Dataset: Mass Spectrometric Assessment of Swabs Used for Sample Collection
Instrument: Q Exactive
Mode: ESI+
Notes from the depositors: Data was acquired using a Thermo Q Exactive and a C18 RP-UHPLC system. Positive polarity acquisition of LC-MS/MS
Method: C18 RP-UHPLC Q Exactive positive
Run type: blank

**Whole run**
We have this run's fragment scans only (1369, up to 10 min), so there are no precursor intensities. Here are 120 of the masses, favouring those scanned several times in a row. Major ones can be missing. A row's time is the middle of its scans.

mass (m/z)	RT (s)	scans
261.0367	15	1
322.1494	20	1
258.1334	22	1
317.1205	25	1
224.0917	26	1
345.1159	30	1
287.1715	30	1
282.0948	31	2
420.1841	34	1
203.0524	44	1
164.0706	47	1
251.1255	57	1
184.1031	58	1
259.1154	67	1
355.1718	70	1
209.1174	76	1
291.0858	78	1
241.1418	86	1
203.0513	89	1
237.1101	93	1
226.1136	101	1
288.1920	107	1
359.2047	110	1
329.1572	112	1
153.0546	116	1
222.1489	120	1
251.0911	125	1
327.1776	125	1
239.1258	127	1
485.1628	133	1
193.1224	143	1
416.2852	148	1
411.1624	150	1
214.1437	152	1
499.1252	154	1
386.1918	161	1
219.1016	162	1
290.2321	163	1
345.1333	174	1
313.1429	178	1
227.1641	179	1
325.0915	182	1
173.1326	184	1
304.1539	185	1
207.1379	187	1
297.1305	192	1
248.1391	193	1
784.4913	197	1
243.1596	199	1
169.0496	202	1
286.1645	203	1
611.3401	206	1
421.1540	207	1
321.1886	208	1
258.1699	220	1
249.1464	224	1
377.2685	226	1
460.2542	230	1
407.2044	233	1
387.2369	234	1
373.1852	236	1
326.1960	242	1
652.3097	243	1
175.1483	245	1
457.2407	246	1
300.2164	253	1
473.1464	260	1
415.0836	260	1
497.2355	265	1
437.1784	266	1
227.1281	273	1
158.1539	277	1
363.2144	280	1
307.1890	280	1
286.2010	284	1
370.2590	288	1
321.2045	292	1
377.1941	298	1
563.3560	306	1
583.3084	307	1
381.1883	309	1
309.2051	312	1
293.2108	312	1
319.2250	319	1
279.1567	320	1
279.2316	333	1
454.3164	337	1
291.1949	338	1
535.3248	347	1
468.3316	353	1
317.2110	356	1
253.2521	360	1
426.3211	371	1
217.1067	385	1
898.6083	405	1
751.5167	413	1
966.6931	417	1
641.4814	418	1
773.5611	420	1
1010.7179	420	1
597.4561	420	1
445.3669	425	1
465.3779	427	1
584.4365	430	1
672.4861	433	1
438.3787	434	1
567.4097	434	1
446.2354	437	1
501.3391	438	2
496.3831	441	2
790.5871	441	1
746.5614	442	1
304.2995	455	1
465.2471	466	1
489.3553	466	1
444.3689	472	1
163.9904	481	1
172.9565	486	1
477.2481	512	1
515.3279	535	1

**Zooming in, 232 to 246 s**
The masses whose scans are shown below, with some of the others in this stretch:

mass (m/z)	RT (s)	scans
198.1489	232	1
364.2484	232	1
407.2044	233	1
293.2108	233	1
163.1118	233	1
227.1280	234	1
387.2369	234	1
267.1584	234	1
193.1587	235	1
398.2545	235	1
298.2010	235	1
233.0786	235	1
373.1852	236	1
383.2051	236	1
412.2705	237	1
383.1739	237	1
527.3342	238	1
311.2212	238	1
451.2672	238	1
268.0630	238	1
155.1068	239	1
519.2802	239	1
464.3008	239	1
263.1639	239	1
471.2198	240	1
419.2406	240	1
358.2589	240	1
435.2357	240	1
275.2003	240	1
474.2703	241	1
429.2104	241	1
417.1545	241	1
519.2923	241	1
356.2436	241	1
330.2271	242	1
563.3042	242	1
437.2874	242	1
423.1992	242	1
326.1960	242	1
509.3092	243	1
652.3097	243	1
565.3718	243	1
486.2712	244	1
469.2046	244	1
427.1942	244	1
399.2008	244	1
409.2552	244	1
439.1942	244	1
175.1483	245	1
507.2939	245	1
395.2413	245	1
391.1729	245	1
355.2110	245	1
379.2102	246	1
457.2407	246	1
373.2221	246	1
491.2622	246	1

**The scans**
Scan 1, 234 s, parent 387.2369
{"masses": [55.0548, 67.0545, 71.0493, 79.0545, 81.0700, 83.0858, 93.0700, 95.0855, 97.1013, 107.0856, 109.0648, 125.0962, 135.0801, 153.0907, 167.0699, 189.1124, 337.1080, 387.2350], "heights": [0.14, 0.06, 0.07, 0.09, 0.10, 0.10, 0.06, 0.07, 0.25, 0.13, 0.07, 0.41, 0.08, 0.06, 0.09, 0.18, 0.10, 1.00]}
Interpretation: Tentative formulas, best first: C20H35O7+, score 0.79. Top candidate: [M+H]+ of C20H34O7. If C20H35O7+: fragments: 189.1124 C9H17O4+, 167.0699 C9H11O3+, 153.0907 C9H13O2+, 135.0801 C9H11O+, 125.0962 C8H13O+, 109.0648 C7H9O+, 107.0856 C8H11+, 97.1013 C7H13+, 95.0855 C7H11+, 93.0700 C7H9+, 83.0858 C6H11+, 81.0700 C6H9+, 79.0545 C6H7+, 71.0493 C4H7O+, 67.0545 C5H7+, 55.0548 C4H7+.

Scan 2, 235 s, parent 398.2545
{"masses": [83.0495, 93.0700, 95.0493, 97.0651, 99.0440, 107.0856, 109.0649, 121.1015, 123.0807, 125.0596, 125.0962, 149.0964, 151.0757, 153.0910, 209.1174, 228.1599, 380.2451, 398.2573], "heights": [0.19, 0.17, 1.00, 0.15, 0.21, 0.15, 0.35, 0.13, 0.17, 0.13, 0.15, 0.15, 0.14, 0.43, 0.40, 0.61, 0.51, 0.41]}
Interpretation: Precursor loses H2O to 380.2451. By mass alone: 151.0757 C9H11O2+, 149.0964 C10H13O+, 125.0962 C8H13O+, 125.0596 C7H9O2+, 123.0807 C8H11O+, 121.1015 C9H13+, 109.0649 C7H9O+, 107.0856 C8H11+, 99.0440 C5H7O2+, 97.0651 C6H9O+, 95.0493 C6H7O+, 93.0700 C7H9+, 83.0495 C5H7O+.

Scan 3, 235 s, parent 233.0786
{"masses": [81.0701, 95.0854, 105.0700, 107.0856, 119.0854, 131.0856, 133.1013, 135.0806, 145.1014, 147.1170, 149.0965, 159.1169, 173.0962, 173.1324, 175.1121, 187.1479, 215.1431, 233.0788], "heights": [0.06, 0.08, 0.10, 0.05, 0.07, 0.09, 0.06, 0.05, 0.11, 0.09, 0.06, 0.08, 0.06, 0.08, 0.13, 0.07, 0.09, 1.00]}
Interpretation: Tentative composition C11H14NaO4+. Confidence 0.59.
Peaks: 81.0701 = C6H9+ (C5H5NaO4 lost); 95.0854 = C7H11+ (C4H3NaO4 lost); 105.0700 = C8H9+ (C3H5NaO4 lost); 107.0856 = C8H11+ (C3H3NaO4 lost); 119.0854 = C9H11+ (C2H3NaO4 lost); 131.0856 = C10H11+ (CH3NaO4 lost); 135.0806 = C9H11O+ (C2H3NaO3 lost); 149.0965 = C10H13O+ (CHNaO3 lost); 233.0788 = C11H14NaO4+ precursor

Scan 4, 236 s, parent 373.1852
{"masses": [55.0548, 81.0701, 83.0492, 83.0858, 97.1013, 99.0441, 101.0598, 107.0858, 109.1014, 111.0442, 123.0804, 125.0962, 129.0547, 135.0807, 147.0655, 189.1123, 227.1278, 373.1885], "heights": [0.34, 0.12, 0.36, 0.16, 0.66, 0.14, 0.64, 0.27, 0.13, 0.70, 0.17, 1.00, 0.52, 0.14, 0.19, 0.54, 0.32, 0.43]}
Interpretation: Tentative composition C18H29O8+. This ion alone may not settle the call. Confidence 0.61.
Peaks: 55.0548 = C4H7+; 81.0701 = C6H9+; 83.0492 = C5H7O+; 83.0858 = C6H11+; 97.1013 = C7H13+; 99.0441 = C5H7O2+; 101.0598 = C5H9O2+; 107.0858 = C8H11+; 109.1014 = C8H13+; 111.0442 = C6H7O2+; 123.0804 = C8H11O+; 125.0962 = C8H13O+; 129.0547 = C6H9O3+; 135.0807 = C9H11O+; 147.0655 = C6H11O4+; 189.1123 = C9H17O4+ (C9H12O4 lost); 227.1278 = C12H19O4+ (C6H10O4 lost); 373.1885 = C18H29O8+ precursor

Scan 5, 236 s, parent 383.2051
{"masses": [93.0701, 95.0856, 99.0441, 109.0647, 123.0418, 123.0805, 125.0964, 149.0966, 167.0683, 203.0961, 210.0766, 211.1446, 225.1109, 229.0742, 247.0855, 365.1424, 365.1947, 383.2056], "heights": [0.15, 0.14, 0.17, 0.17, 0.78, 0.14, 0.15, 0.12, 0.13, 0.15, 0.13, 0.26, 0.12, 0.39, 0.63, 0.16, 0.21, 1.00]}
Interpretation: Precursor loses H2O to 365.1947. By mass alone: 149.0966 C10H13O+, 125.0964 C8H13O+, 123.0805 C8H11O+, 109.0647 C7H9O+, 99.0441 C5H7O2+, 95.0856 C7H11+, 93.0701 C7H9+.

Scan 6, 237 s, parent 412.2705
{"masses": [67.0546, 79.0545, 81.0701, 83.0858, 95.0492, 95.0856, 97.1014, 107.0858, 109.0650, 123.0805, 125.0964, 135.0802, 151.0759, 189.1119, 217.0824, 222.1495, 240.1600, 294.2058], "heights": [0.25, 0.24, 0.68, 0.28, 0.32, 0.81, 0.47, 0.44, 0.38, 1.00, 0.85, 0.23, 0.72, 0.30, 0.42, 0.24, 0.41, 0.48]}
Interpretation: Tentative formulas, best first: C22H38NO6+, score 0.68. Top candidate: [M+H]+ of C22H37NO6. If C22H38NO6+: assigned ions: 294.2058 C17H28NO3+, 240.1600 C13H22NO3+, 222.1495 C13H20NO2+, 189.1119 C9H17O4+, 151.0759 C9H11O2+, 135.0802 C9H11O+, 125.0964 C8H13O+, 123.0805 C8H11O+, 109.0650 C7H9O+, 107.0858 C8H11+, 97.1014 C7H13+, 95.0856 C7H11+, 95.0492 C6H7O+, 83.0858 C6H11+, 81.0701 C6H9+, 79.0545 C6H7+, 67.0546 C5H7+.

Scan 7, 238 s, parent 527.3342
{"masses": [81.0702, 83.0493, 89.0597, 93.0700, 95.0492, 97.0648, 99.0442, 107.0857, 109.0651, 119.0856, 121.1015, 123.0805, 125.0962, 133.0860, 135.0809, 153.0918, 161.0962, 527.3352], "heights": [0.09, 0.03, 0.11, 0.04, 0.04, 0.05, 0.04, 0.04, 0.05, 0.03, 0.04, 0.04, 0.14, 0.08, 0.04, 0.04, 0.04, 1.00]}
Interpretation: By mass alone: 135.0809 C9H11O+, 133.0860 C6H13O3+, 125.0962 C8H13O+, 123.0805 C8H11O+, 121.1015 C9H13+, 119.0856 C9H11+, 109.0651 C7H9O+, 107.0857 C8H11+, 99.0442 C5H7O2+, 97.0648 C6H9O+, 95.0492 C6H7O+, 93.0700 C7H9+, 89.0597 C4H9O2+, 83.0493 C5H7O+, 81.0702 C6H9+.

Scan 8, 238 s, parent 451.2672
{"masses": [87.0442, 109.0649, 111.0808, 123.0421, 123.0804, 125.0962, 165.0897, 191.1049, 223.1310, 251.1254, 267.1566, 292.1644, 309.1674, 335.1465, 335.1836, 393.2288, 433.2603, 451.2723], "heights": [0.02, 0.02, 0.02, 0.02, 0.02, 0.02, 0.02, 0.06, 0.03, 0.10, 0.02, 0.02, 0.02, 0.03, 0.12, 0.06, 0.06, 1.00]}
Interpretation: Tentative formulas, best first: C23H40NaO7+, score 0.20. By mass alone: 125.0962 C8H13O+, 123.0804 C8H11O+, 111.0808 C7H11O+, 109.0649 C7H9O+, 87.0442 C4H7O2+.

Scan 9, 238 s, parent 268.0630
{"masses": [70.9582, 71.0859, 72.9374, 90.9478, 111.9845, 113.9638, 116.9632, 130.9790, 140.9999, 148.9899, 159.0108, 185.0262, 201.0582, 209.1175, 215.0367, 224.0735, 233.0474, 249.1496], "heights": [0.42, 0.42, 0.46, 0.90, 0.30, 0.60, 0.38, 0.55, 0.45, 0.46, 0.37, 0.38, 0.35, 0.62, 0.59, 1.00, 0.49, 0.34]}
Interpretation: Reads as iron adduct ion (FeC11H18NO3+). Confidence 0.88.

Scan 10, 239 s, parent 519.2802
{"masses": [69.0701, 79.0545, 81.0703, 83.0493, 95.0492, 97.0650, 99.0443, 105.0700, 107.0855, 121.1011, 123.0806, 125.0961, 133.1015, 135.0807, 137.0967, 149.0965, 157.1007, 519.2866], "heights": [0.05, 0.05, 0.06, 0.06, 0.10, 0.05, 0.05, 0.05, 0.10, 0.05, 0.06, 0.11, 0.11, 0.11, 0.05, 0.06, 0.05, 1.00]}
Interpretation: Tentative formulas, best first: C25H43O11+, score 0.87. If C25H43O11+: fragments: 157.1007 C12H13+, 149.0965 C10H13O+, 137.0967 C9H13O+, 135.0807 C9H11O+, 133.1015 C10H13+, 125.0961 C8H13O+, 123.0806 C8H11O+, 121.1011 C9H13+, 107.0855 C8H11+, 105.0700 C8H9+, 99.0443 C5H7O2+, 97.0650 C6H9O+, 95.0492 C6H7O+, 83.0493 C5H7O+, 81.0703 C6H9+, 79.0545 C6H7+, 69.0701 C5H9+.

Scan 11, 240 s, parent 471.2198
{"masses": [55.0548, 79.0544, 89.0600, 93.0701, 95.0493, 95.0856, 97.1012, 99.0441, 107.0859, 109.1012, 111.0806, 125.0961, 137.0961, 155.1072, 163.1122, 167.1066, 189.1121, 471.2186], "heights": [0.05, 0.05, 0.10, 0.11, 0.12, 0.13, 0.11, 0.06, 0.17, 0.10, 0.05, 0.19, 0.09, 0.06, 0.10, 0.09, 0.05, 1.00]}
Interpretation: By mass alone: 163.1122 C11H15O+, 155.1072 C9H15O2+, 137.0961 C9H13O+, 125.0961 C8H13O+, 111.0806 C7H11O+, 109.1012 C8H13+, 107.0859 C8H11+, 99.0441 C5H7O2+, 97.1012 C7H13+, 95.0856 C7H11+, 95.0493 C6H7O+, 93.0701 C7H9+, 89.0600 C4H9O2+, 79.0544 C6H7+, 55.0548 C4H7+.

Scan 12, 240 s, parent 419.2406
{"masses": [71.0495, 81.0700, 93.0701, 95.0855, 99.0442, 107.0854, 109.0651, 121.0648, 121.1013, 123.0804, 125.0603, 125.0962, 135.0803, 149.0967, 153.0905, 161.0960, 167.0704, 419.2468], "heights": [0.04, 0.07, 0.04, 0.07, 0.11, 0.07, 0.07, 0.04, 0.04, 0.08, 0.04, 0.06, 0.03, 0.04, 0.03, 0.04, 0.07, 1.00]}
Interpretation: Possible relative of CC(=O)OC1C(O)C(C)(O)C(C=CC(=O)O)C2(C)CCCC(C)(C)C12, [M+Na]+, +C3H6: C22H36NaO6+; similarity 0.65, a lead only. Tentative formulas, best first: C22H36NaO6+, score 0.13. By mass alone: 149.0967 C10H13O+, 135.0803 C9H11O+, 125.0962 C8H13O+, 125.0603 C7H9O2+, 123.0804 C8H11O+, 121.1013 C9H13+, 121.0648 C8H9O+, 109.0651 C7H9O+, 107.0854 C8H11+, 99.0442 C5H7O2+, 95.0855 C7H11+, 93.0701 C7H9+, 81.0700 C6H9+, 71.0495 C4H7O+.

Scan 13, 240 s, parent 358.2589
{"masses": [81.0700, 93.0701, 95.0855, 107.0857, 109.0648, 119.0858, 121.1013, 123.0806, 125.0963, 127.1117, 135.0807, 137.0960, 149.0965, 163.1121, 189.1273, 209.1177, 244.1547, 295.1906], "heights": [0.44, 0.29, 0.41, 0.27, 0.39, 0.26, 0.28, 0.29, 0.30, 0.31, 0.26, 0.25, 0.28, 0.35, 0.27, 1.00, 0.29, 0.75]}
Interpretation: Tentative composition C19H36NO5+. Confidence 0.55.
Peaks: 81.0700 = C6H9+; 93.0701 = C7H9+; 95.0855 = C7H11+; 107.0857 = C8H11+; 109.0648 = C7H9O+; 119.0858 = C9H11+; 121.1013 = C9H13+; 123.0806 = C8H11O+; 125.0963 = C8H13O+; 127.1117 = C8H15O+; 135.0807 = C9H11O+; 137.0960 = C9H13O+; 149.0965 = C10H13O+; 163.1121 = C11H15O+; 189.1273 = C13H17O+; 244.1547 = C12H22NO4+ (C7H14O lost); 295.1906 = C17H27O4+

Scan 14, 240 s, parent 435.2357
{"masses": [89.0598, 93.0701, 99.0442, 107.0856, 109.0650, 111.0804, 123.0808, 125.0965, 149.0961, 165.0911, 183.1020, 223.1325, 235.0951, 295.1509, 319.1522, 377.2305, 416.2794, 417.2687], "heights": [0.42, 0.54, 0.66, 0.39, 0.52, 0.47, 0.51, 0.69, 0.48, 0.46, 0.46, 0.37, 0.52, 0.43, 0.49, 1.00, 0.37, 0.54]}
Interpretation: Tentative formulas, best first: C22H36NaO7+, score 0.30. By mass alone: 149.0961 C10H13O+, 125.0965 C8H13O+, 123.0808 C8H11O+, 111.0804 C7H11O+, 109.0650 C7H9O+, 107.0856 C8H11+, 99.0442 C5H7O2+, 93.0701 C7H9+, 89.0598 C4H9O2+.

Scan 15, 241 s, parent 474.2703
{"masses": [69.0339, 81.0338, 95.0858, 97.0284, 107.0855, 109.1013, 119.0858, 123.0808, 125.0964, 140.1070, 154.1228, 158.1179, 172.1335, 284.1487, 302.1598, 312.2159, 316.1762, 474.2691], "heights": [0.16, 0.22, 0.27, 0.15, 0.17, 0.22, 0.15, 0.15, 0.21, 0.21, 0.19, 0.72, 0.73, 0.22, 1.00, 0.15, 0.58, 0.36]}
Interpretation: Tentative composition C23H40NO9+. This ion alone may not settle the call. Confidence 0.51.
Peaks: 69.0339 = C4H5O+; 81.0338 = C5H5O+; 95.0858 = C7H11+; 97.0284 = C5H5O2+; 107.0855 = C8H11+; 109.1013 = C8H13+; 119.0858 = C9H11+; 123.0808 = C8H11O+; 125.0964 = C8H13O+; 140.1070 = C8H14NO+; 154.1228 = C9H16NO+; 158.1179 = C8H16NO2+; 172.1335 = C9H18NO2+; 284.1487 = C14H22NO5+ (C9H18O4 lost); 302.1598 = C14H24NO6+ (C9H16O3 lost); 316.1762 = C15H26NO6+ (C8H14O3 lost); 474.2691 = C23H40NO9+ precursor

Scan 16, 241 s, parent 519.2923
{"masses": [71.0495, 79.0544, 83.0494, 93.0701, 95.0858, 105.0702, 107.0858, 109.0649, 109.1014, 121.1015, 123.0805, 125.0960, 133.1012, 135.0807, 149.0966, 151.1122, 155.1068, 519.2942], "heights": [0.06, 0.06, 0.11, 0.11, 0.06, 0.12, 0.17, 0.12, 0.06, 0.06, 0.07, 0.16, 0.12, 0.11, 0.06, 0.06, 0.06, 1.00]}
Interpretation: By mass alone: 155.1068 C9H15O2+, 151.1122 C10H15O+, 149.0966 C10H13O+, 135.0807 C9H11O+, 133.1012 C10H13+, 125.0960 C8H13O+, 123.0805 C8H11O+, 121.1015 C9H13+, 109.1014 C8H13+, 109.0649 C7H9O+, 107.0858 C8H11+, 105.0702 C8H9+, 95.0858 C7H11+, 93.0701 C7H9+, 83.0494 C5H7O+, 79.0544 C6H7+, 71.0495 C4H7O+.

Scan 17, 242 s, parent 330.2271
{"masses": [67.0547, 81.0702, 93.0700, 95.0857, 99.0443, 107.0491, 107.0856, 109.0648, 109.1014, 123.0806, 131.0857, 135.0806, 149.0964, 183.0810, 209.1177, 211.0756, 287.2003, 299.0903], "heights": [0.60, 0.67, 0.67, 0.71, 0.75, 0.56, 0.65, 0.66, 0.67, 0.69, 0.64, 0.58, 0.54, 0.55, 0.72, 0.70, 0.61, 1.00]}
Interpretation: The ion is C17H32NO5+. This scan alone may not settle the call. Confidence 0.91.
Peaks: 67.0547 = C5H7+; 81.0702 = C6H9+; 93.0700 = C7H9+; 95.0857 = C7H11+; 99.0443 = C5H7O2+; 107.0491 = C7H7O+; 107.0856 = C8H11+; 109.0648 = C7H9O+; 109.1014 = C8H13+; 123.0806 = C8H11O+; 131.0857 = C10H11+; 135.0806 = C9H11O+; 149.0964 = C10H13O+

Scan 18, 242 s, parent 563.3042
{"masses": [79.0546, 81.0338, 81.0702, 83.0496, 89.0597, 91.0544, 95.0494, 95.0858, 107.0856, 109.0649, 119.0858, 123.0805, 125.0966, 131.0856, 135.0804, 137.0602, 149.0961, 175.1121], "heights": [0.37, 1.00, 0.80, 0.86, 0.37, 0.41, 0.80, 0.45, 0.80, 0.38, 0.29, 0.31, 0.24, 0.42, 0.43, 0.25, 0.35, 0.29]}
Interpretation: Likely formula C25H48O12 ([M+Na]+, ion C25H48NaO12+). This ion alone may not settle the call. Confidence 0.79.
Peaks: 79.0546 = C6H7+; 81.0338 = C5H5O+; 81.0702 = C6H9+; 83.0496 = C5H7O+; 89.0597 = C4H9O2+; 91.0544 = C7H7+; 95.0494 = C6H7O+; 95.0858 = C7H11+; 107.0856 = C8H11+; 109.0649 = C7H9O+; 119.0858 = C9H11+; 123.0805 = C8H11O+; 125.0966 = C8H13O+; 131.0856 = C10H11+; 135.0804 = C9H11O+; 137.0602 = C8H9O2+; 149.0961 = C10H13O+; 175.1121 = C12H15O+

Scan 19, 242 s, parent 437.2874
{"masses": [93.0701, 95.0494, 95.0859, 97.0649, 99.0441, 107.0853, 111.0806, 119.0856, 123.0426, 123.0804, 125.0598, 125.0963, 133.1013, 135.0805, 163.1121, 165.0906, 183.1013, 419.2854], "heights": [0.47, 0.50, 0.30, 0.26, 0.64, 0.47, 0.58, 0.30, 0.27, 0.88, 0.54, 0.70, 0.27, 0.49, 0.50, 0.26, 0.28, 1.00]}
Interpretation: By mass alone: 163.1121 C11H15O+, 135.0805 C9H11O+, 133.1013 C10H13+, 125.0963 C8H13O+, 125.0598 C7H9O2+, 123.0804 C8H11O+, 119.0856 C9H11+, 111.0806 C7H11O+, 107.0853 C8H11+, 99.0441 C5H7O2+, 97.0649 C6H9O+, 95.0859 C7H11+, 95.0494 C6H7O+, 93.0701 C7H9+.

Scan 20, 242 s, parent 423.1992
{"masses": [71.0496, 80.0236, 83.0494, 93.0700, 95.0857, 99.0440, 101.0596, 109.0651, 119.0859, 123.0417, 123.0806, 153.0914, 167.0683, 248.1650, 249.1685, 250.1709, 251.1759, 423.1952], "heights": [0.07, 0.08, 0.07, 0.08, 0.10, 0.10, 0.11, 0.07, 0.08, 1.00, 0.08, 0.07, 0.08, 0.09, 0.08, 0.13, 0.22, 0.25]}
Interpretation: Tentative composition C20H32NaO8+. This ion alone may not settle the call. Confidence 0.89.
Peaks: 71.0496 = C4H7O+; 83.0494 = C5H7O+; 93.0700 = C7H9+; 95.0857 = C7H11+; 99.0440 = C5H7O2+; 101.0596 = C5H9O2+; 109.0651 = C7H9O+; 119.0859 = C9H11+; 123.0417 = C5H8NaO2+; 123.0806 = C8H11O+; 153.0914 = C9H13O2+; 167.0683 = C7H12NaO3+; 250.1709 = C19H22+•; 423.1952 = C20H32NaO8+ precursor

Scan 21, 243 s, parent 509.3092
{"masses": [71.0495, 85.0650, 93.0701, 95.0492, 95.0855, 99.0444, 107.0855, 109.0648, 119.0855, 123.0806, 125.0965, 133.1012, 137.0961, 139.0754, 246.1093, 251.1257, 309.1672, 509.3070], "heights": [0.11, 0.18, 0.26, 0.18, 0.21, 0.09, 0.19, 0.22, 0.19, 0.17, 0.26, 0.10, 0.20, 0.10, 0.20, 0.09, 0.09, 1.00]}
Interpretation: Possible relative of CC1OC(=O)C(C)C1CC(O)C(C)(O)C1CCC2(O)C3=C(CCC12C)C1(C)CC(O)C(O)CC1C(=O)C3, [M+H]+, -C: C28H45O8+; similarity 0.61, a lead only. Tentative formulas, best first: C28H45O8+, score 0.20. By mass alone: 137.0961 C9H13O+, 133.1012 C10H13+, 125.0965 C8H13O+, 123.0806 C8H11O+, 119.0855 C9H11+, 109.0648 C7H9O+, 107.0855 C8H11+, 99.0444 C5H7O2+, 95.0855 C7H11+, 95.0492 C6H7O+, 93.0701 C7H9+, 85.0650 C5H9O+, 71.0495 C4H7O+.

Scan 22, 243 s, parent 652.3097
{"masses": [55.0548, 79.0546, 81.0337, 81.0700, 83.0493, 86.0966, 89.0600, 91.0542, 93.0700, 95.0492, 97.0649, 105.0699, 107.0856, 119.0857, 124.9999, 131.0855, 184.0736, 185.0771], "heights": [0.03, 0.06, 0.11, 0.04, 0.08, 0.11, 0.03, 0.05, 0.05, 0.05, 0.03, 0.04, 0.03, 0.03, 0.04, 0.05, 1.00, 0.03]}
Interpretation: Tentative formulas, best first: C29H51NO13P+, score 0.42. By mass alone: 95.0492 C6H7O+, 86.0966 C5H12N+, 83.0493 C5H7O+, 81.0337 C5H5O+, 79.0546 C6H7+.

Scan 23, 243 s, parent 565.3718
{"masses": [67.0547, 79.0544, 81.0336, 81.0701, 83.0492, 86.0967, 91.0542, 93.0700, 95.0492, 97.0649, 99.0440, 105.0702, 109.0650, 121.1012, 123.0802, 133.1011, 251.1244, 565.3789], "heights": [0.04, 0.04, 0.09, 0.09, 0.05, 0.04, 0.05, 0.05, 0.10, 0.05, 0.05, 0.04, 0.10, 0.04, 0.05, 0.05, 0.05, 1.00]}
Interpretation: By mass alone: 133.1011 C10H13+, 123.0802 C8H11O+, 121.1012 C9H13+, 109.0650 C7H9O+, 105.0702 C8H9+, 99.0440 C5H7O2+, 97.0649 C6H9O+, 95.0492 C6H7O+, 93.0700 C7H9+, 91.0542 C7H7+, 86.0967 C5H12N+, 83.0492 C5H7O+, 81.0701 C6H9+, 81.0336 C5H5O+, 79.0544 C6H7+, 67.0547 C5H7+.

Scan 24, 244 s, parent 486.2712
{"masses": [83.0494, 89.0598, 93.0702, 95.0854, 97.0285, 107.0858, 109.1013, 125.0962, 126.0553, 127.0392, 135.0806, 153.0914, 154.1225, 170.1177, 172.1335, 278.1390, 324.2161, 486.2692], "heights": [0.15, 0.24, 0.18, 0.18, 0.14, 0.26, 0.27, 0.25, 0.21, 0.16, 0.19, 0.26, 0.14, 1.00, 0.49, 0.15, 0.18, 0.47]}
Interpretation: By mass alone: 172.1335 C9H18NO2+, 170.1177 C9H16NO2+, 154.1225 C9H16NO+, 153.0914 C9H13O2+, 135.0806 C9H11O+, 127.0392 C6H7O3+, 126.0553 C6H8NO2+, 125.0962 C8H13O+, 109.1013 C8H13+, 107.0858 C8H11+, 97.0285 C5H5O2+, 95.0854 C7H11+, 93.0702 C7H9+, 89.0598 C4H9O2+, 83.0494 C5H7O+.

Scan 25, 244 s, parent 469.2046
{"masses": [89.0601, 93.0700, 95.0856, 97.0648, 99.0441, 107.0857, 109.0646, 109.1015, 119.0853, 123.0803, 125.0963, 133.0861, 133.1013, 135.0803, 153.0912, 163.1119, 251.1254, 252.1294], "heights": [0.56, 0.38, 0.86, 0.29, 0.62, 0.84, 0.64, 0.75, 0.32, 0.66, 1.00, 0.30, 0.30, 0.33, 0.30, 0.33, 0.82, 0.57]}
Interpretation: Tentative formulas, best first: C21H34NaO10+, score 0.14. By mass alone: 163.1119 C11H15O+, 153.0912 C9H13O2+, 135.0803 C9H11O+, 133.1013 C10H13+, 133.0861 C6H13O3+, 125.0963 C8H13O+, 123.0803 C8H11O+, 119.0853 C9H11+, 109.1015 C8H13+, 109.0646 C7H9O+, 107.0857 C8H11+, 99.0441 C5H7O2+, 97.0648 C6H9O+, 95.0856 C7H11+, 93.0700 C7H9+, 89.0601 C4H9O2+.

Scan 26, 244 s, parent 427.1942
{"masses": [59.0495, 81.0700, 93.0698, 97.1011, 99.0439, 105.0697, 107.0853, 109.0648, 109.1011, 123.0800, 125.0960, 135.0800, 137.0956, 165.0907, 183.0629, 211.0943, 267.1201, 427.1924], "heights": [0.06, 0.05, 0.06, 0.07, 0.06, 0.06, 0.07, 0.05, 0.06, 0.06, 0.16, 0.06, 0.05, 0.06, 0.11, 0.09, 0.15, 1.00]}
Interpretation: Tentative composition C19H32NaO9+. This scan alone may not settle the call. Confidence 0.69.
Peaks: 59.0495 = C3H7O+; 81.0700 = C6H9+; 93.0698 = C7H9+; 97.1011 = C7H13+; 99.0439 = C5H7O2+; 105.0697 = C8H9+; 107.0853 = C8H11+; 109.0648 = C7H9O+; 109.1011 = C8H13+; 123.0800 = C8H11O+; 125.0960 = C8H13O+; 135.0800 = C9H11O+; 137.0956 = C9H13O+; 165.0907 = C10H13O2+; 183.0629 = C7H12NaO4+; 211.0943 = C9H16NaO4+; 267.1201 = C12H20NaO5+ (C7H12O4 lost); 427.1924 = C19H32NaO9+ precursor

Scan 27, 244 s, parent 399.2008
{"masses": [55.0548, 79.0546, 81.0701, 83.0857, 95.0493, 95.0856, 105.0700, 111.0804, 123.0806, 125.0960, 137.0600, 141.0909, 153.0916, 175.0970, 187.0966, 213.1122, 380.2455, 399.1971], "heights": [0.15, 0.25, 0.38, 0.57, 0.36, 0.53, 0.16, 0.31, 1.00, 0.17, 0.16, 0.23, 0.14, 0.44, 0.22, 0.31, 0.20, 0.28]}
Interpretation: Tentative composition C20H31O8+. Confidence 0.78.
Peaks: 55.0548 = C4H7+; 79.0546 = C6H7+; 81.0701 = C6H9+; 83.0857 = C6H11+; 95.0493 = C6H7O+; 95.0856 = C7H11+; 105.0700 = C8H9+; 111.0804 = C7H11O+; 123.0806 = C8H11O+; 125.0960 = C8H13O+; 137.0600 = C8H9O2+; 141.0909 = C8H13O2+; 153.0916 = C9H13O2+; 175.0970 = C8H15O4+; 187.0966 = C9H15O4+; 213.1122 = C11H17O4+ (C9H14O4 lost); 399.1971 = C20H31O8+ precursor

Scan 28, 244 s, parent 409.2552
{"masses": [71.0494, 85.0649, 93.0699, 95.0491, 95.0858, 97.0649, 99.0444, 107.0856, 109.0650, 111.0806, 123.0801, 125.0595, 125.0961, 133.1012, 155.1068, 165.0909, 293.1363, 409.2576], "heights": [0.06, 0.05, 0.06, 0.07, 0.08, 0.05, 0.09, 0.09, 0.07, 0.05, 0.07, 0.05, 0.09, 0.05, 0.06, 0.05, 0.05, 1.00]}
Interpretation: Tentative formulas, best first: C21H36F3O4+, score 0.23; C21H38NaO6+, score 0.09. By mass alone: 155.1068 C9H15O2+, 133.1012 C10H13+, 125.0961 C8H13O+, 125.0595 C7H9O2+, 123.0801 C8H11O+, 111.0806 C7H11O+, 109.0650 C7H9O+, 107.0856 C8H11+, 99.0444 C5H7O2+, 97.0649 C6H9O+, 95.0858 C7H11+, 95.0491 C6H7O+, 93.0699 C7H9+, 85.0649 C5H9O+, 71.0494 C4H7O+.

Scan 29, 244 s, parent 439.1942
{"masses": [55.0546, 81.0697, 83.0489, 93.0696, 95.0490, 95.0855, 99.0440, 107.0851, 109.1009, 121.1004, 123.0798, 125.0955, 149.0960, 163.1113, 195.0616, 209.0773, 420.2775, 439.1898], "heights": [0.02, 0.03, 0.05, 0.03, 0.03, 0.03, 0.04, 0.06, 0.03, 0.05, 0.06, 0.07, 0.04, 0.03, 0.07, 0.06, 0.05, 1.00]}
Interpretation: By mass alone: 149.0960 C10H13O+, 109.1009 C8H13+, 107.0851 C8H11+, 99.0440 C5H7O2+, 95.0855 C7H11+, 95.0490 C6H7O+, 93.0696 C7H9+, 83.0489 C5H7O+, 81.0697 C6H9+, 55.0546 C4H7+.

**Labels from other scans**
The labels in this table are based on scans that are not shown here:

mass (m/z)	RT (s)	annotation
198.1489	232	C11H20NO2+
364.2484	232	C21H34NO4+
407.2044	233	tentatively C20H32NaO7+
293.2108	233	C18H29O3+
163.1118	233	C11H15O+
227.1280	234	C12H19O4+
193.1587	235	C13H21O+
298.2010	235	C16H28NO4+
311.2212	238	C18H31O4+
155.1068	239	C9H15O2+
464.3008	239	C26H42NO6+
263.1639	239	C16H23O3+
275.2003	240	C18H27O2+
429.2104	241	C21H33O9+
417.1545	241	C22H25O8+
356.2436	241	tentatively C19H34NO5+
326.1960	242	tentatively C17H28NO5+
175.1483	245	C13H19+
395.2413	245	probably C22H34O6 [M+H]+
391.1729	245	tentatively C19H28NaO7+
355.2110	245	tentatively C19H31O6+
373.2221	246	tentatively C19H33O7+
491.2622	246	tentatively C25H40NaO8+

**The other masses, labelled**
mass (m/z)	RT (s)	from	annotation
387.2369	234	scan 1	no label
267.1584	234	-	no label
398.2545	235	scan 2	no label
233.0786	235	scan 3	tentatively C11H14NaO4+
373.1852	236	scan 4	tentatively C18H29O8+
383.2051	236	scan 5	no label
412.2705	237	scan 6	no label
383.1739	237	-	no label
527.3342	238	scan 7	no label
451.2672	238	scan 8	no label
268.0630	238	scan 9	probably an iron adduct ion
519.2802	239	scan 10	no label
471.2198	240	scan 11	no label
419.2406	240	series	probably a PEG-type polymer or detergent, one of a series 44.026 Da apart in neutral mass
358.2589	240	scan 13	tentatively C19H36NO5+
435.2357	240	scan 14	no label
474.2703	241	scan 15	tentatively C23H40NO9+
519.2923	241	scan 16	no label
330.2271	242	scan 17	probably C17H32NO5+
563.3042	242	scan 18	probably C25H48O12 [M+Na]+
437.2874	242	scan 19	no label
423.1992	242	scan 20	tentatively C20H32NaO8+
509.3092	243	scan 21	no label
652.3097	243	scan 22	no label
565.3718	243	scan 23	no label
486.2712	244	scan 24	no label
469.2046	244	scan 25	no label
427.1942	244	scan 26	tentatively C19H32NaO9+
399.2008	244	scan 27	tentatively C20H31O8+
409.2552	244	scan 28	no label
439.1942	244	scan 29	no label
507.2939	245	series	probably a PEG-type polymer or detergent, one of a series 44.026 Da apart in neutral mass
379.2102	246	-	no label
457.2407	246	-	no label